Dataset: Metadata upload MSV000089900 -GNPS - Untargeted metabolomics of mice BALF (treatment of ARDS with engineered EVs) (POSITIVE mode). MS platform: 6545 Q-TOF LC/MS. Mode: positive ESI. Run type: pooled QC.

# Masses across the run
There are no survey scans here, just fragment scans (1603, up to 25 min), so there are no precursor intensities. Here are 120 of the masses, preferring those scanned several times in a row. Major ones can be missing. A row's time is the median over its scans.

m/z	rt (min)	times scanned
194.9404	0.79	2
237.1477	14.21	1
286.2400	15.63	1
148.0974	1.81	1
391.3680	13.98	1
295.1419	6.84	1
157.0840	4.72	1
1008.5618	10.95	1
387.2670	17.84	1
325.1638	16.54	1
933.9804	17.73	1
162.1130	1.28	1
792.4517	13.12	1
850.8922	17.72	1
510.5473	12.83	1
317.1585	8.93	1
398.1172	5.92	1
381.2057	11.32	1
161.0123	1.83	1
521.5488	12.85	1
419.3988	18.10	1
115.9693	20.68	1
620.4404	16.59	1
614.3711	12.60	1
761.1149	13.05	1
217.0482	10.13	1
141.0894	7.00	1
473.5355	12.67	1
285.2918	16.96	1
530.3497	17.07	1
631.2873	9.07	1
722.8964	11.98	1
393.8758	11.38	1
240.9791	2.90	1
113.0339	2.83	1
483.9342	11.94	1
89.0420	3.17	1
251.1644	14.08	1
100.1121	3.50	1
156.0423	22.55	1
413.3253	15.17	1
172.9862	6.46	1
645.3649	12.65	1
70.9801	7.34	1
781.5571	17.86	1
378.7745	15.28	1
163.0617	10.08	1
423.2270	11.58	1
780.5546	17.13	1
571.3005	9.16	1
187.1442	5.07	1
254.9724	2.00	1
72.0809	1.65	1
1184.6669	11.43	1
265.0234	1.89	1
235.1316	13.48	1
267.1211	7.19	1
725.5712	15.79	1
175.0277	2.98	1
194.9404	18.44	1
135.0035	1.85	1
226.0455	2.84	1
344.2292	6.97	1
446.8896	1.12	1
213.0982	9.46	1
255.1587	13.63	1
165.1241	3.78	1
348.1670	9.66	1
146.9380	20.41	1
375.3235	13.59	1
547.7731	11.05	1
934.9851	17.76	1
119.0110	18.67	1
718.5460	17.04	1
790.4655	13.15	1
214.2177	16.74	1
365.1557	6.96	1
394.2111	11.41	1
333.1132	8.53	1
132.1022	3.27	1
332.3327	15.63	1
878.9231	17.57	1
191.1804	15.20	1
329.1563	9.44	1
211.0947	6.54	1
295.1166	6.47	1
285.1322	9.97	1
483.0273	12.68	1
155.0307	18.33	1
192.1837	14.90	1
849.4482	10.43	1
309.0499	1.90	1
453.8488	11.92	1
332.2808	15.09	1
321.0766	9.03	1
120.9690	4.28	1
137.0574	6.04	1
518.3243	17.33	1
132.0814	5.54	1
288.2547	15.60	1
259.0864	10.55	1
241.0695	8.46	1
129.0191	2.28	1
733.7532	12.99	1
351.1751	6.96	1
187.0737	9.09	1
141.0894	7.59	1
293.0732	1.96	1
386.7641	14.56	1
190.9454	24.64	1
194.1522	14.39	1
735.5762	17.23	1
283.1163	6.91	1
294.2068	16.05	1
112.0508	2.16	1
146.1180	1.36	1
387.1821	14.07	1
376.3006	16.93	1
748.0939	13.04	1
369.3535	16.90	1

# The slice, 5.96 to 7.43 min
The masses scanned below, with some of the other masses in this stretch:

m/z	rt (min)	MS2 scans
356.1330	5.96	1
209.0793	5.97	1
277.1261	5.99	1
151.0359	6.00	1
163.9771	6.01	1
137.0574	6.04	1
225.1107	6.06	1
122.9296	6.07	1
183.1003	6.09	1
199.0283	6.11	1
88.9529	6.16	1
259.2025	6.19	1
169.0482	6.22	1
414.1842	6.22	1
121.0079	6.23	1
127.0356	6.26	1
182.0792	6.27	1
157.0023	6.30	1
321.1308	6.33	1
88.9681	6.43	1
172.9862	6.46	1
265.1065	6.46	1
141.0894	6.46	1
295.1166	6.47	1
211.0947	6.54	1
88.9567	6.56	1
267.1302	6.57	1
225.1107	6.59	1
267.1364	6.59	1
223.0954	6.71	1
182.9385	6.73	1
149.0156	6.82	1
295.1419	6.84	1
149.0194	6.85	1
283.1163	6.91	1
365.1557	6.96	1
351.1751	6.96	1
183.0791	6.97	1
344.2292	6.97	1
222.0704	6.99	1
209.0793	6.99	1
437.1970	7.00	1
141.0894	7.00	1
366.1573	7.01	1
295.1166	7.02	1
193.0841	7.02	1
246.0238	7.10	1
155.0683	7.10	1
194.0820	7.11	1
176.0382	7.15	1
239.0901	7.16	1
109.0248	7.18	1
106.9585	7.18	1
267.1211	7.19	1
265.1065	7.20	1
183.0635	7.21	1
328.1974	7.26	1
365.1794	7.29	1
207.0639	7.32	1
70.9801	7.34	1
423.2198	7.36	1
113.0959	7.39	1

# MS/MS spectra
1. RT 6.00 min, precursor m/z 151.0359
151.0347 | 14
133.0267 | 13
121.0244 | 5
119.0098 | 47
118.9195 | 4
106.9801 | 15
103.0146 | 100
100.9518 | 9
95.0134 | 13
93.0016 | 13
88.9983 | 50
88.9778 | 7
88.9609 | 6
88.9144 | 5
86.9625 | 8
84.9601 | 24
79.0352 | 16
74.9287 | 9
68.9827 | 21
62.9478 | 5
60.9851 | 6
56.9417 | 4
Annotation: Neutral losses: CH4O to 119.0098. Candidate ion formulas, none certain: C3H7N2O5+, score 0.61. If right, neutral C3H6N2O5, [M+H]+. Assuming C3H7N2O5+: fragments: 121.0244 C2H5N2O4+, 119.0098 C2H3N2O4+, 103.0146 C2H3N2O3+. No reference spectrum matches.

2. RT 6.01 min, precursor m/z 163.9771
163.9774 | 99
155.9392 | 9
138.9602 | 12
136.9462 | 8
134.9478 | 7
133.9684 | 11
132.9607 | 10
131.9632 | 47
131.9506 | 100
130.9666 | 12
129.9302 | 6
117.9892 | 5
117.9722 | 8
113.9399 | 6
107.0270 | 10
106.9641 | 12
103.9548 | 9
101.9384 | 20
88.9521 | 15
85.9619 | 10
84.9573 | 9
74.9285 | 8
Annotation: Likely inorganic or metal-containing ion. Confidence 0.80.

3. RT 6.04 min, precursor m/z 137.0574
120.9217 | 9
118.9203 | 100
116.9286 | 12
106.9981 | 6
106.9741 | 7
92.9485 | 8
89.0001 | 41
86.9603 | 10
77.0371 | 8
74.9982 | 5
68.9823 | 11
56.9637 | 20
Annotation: Tentative composition C6H10NaO2+. This ion alone may not settle the call. Some main peaks are unassigned, so the spectrum may be mixed.

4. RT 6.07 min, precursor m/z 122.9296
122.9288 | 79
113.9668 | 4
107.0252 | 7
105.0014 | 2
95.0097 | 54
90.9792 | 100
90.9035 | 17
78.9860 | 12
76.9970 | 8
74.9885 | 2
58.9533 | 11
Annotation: Likely inorganic or metal-containing ion. Confidence 0.80.

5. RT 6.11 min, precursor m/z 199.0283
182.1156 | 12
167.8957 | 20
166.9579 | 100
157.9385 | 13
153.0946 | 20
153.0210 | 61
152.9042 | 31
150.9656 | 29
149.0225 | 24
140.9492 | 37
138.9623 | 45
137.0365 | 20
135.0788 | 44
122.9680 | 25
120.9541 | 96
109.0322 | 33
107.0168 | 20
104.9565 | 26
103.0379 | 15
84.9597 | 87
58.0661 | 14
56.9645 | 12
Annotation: Likely inorganic or metal-containing ion. Confidence 0.80.

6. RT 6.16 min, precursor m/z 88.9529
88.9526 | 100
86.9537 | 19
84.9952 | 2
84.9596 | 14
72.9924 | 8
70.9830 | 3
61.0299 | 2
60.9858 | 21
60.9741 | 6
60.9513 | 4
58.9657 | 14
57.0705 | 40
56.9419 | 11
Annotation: Likely inorganic or metal-containing ion. Confidence 0.80.

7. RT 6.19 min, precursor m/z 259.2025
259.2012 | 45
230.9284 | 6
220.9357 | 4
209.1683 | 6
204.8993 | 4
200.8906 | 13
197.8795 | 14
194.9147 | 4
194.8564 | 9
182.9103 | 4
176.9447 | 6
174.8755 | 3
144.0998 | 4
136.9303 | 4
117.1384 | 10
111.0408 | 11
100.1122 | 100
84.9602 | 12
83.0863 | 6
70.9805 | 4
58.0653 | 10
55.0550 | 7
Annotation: Likely formula C13H26N2O3 ([M+H]+, ion C13H27N2O3+). Confidence 0.74. Likely class: Carboxylic acids and derivatives.
Possible structures for C13H26N2O3 [M+H]+ (probability): CNC(CC(C)C)C(=O)NC(CC(C)C)C(=O)O: 0.19; methyl 6-(6-aminohexylamino)-6-oxohexanoate, COC(=O)CCCCC(=O)NCCCCCCN: 0.09; CCCCC(NC(=O)C(CC(C)C)NC)C(=O)O: 0.07; something else: 0.65
Assigned peaks: 259.2012 C13H27N2O3+ precursor; 117.1384 C6H17N2+; 100.1122 C6H14N+; 83.0863 C6H11+; 58.0653 C3H8N+; 55.0550 C4H7+

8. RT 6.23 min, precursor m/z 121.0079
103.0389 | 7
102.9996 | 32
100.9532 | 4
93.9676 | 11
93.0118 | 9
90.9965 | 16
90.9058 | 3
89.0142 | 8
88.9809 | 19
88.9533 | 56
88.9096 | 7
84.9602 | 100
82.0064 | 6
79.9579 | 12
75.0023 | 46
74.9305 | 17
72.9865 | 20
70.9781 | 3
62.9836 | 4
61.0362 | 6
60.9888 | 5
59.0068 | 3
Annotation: Likely inorganic or metal-containing ion. A better scan would help confirm this. Confidence 0.76.

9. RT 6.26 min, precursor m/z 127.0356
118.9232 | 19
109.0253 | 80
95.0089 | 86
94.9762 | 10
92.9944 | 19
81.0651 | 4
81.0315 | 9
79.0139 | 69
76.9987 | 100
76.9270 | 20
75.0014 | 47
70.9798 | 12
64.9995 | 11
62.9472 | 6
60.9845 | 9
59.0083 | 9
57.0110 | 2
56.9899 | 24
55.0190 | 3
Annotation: Reads as magnesium adduct ion (MgC3H7N2O2+). Confidence 0.71.

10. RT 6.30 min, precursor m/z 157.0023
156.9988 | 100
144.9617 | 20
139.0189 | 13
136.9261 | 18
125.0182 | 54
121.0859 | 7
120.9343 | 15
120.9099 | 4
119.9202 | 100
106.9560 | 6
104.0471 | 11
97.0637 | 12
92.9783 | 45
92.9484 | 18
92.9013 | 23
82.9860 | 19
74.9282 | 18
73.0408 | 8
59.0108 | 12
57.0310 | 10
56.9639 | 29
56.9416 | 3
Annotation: Likely inorganic or metal-containing ion. Confidence 0.65.

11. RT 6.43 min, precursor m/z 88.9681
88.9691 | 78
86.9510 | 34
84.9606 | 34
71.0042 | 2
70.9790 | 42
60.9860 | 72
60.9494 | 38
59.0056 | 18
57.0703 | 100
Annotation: Likely inorganic or metal-containing ion. Confidence 0.80.

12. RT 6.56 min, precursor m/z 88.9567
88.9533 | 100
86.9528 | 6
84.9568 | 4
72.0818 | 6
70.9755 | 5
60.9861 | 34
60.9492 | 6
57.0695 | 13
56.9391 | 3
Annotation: Likely inorganic or metal-containing ion. Confidence 0.80.

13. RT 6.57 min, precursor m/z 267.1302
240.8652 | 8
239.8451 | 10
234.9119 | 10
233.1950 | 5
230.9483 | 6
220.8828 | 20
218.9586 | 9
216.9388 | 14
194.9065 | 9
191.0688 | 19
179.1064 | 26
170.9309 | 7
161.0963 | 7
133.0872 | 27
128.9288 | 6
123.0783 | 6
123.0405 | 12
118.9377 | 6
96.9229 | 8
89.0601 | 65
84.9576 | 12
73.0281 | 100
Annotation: No confident formula. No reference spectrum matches.

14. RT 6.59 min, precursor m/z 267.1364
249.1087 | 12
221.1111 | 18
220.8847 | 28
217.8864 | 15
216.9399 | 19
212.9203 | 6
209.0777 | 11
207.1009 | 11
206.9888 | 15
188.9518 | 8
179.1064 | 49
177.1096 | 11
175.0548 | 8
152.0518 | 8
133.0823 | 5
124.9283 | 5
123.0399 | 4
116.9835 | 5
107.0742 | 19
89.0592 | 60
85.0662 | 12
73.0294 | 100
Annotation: Tentative composition C13H19N2O4+. The call may need more than this one scan. Confidence 0.58.
Assigned peaks: 207.1009 C12H15O3+ (loss of CH4N2O); 179.1064 C11H15O2+ (loss of C2H4N2O2); 123.0399 C2H7N2O4+; 107.0742 C7H9N+•; 89.0592 C4H9O2+; 73.0294 C3H5O2+

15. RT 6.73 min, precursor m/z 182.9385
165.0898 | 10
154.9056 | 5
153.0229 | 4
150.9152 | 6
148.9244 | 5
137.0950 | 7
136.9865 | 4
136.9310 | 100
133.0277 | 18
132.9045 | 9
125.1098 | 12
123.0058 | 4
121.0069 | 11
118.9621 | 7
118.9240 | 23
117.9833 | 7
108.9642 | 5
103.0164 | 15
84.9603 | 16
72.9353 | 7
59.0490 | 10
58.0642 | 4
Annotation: Tentative composition C5H2ClNaO2P+. A better scan would help confirm this. Some main peaks are unassigned, so the spectrum may be mixed.

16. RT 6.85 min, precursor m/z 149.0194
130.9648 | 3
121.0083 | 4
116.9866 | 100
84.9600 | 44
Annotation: Likely inorganic or metal-containing ion. Confidence 0.80.

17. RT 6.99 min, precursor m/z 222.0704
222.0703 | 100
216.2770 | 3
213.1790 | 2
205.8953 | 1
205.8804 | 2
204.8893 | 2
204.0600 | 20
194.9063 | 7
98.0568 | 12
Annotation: Tentative composition C10H12N3OS+. A better scan would help confirm this.

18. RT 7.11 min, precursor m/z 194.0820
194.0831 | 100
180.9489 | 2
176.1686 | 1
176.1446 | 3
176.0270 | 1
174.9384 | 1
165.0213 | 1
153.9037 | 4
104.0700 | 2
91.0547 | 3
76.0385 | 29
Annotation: Candidate ion formulas, none certain: C10H12NO3+, score 0.87. If right, neutral C10H11NO3, [M+H]+. Assuming C10H12NO3+: fragments: 91.0547 C7H7+, 76.0385 C2H6NO2+. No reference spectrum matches.

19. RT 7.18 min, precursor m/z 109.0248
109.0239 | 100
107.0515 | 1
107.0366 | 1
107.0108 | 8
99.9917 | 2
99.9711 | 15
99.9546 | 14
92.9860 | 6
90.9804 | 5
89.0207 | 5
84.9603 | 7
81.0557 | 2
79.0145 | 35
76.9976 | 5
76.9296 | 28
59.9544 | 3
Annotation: Neutral losses: CH2O to 79.0145, CH4O to 76.9976. No confident formula. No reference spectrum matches.

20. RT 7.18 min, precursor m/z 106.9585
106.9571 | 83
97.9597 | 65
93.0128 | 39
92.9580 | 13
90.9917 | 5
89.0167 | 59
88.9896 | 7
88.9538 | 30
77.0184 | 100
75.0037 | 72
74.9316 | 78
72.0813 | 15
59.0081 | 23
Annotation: Neutral losses: CH4O to 74.9316. No confident formula. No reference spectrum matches.

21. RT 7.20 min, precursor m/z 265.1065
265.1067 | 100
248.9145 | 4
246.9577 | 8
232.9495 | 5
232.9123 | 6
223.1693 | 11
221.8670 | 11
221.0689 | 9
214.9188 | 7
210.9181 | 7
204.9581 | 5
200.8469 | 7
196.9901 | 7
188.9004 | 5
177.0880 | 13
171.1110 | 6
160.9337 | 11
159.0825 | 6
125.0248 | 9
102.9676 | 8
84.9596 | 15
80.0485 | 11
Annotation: No confident formula. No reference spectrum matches.

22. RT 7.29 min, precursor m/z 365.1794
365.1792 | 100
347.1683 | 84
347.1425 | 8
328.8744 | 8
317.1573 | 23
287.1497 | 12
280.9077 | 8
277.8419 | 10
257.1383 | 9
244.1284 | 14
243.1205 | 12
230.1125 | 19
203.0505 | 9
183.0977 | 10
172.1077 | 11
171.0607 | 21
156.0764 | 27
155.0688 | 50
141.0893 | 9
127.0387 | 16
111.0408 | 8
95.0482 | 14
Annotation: Neutral losses: H2O to 347.1683. No confident formula. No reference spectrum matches.

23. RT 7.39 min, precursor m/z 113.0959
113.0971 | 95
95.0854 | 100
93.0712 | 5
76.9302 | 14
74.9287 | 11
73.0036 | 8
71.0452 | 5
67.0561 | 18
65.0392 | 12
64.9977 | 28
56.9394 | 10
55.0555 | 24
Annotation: Likely formula C7H12O ([M+H]+, ion C7H13O+). A better scan would help confirm this. Confidence 0.78.
Possible structures for C7H12O [M+H]+ (probability): 2-methylcyclohexanone, CC1CCCCC1=O: 0.26; 5-Methyl-5-hexen-2-one, C=C(C)CCC(C)=O: 0.10; 1-methyl-2-methylidenecyclopentan-1-ol, C=C1CCCC1(C)O: 0.05; something else: 0.59
Assigned peaks: 113.0971 C7H13O+ precursor; 95.0854 C7H11+ (loss of H2O); 65.0392 C5H5+

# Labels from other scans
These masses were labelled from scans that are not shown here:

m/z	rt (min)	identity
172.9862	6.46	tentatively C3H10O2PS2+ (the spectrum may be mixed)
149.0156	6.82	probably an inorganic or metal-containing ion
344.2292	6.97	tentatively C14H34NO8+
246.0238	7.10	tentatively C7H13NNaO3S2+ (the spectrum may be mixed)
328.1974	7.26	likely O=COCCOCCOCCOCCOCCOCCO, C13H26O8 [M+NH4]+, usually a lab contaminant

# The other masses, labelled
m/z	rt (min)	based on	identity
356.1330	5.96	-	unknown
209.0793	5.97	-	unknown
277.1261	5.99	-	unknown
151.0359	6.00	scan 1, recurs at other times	unknown (perhaps background, or a peak's tail)
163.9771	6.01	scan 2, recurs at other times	probably an inorganic or metal-containing ion (perhaps background, or a peak's tail)
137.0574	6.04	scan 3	tentatively C6H10NaO2+ (the spectrum may be mixed)
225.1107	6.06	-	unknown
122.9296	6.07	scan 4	probably an inorganic or metal-containing ion
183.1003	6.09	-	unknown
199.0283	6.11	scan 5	probably an inorganic or metal-containing ion
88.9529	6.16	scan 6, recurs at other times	probably an inorganic or metal-containing ion (perhaps background, or a peak's tail)
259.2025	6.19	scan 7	probably C13H26N2O3 [M+H]+
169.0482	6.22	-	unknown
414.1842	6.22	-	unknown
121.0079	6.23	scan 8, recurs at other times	probably an inorganic or metal-containing ion (perhaps background, or a peak's tail)
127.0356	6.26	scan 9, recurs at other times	probably a magnesium adduct ion (perhaps background, or a peak's tail)
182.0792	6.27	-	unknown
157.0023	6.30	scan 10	probably an inorganic or metal-containing ion
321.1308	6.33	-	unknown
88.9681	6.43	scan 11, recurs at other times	probably an inorganic or metal-containing ion (perhaps background, or a peak's tail)
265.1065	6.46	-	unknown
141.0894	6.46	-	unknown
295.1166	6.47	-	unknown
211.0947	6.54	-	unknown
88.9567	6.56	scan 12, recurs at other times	probably an inorganic or metal-containing ion (perhaps background, or a peak's tail)
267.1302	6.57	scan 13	unknown
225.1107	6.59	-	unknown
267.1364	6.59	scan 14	tentatively C13H19N2O4+
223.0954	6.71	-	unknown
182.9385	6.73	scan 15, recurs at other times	tentatively C5H2ClNaO2P+ (the spectrum may be mixed) (perhaps background, or a peak's tail)
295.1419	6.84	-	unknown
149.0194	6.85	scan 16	probably an inorganic or metal-containing ion
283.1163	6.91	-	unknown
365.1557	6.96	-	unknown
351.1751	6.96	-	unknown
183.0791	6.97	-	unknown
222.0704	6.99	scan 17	tentatively C10H12N3OS+
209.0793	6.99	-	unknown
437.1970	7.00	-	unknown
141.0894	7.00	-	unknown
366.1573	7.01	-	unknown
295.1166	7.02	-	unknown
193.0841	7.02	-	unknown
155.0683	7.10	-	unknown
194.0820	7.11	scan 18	unknown
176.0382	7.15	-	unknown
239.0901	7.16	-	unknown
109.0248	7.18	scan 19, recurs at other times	unknown (perhaps background, or a peak's tail)
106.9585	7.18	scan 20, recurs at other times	unknown (perhaps background, or a peak's tail)
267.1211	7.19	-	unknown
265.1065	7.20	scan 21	unknown
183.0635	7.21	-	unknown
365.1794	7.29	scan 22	unknown
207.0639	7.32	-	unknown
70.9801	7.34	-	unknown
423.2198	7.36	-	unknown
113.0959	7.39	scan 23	probably C7H12O [M+H]+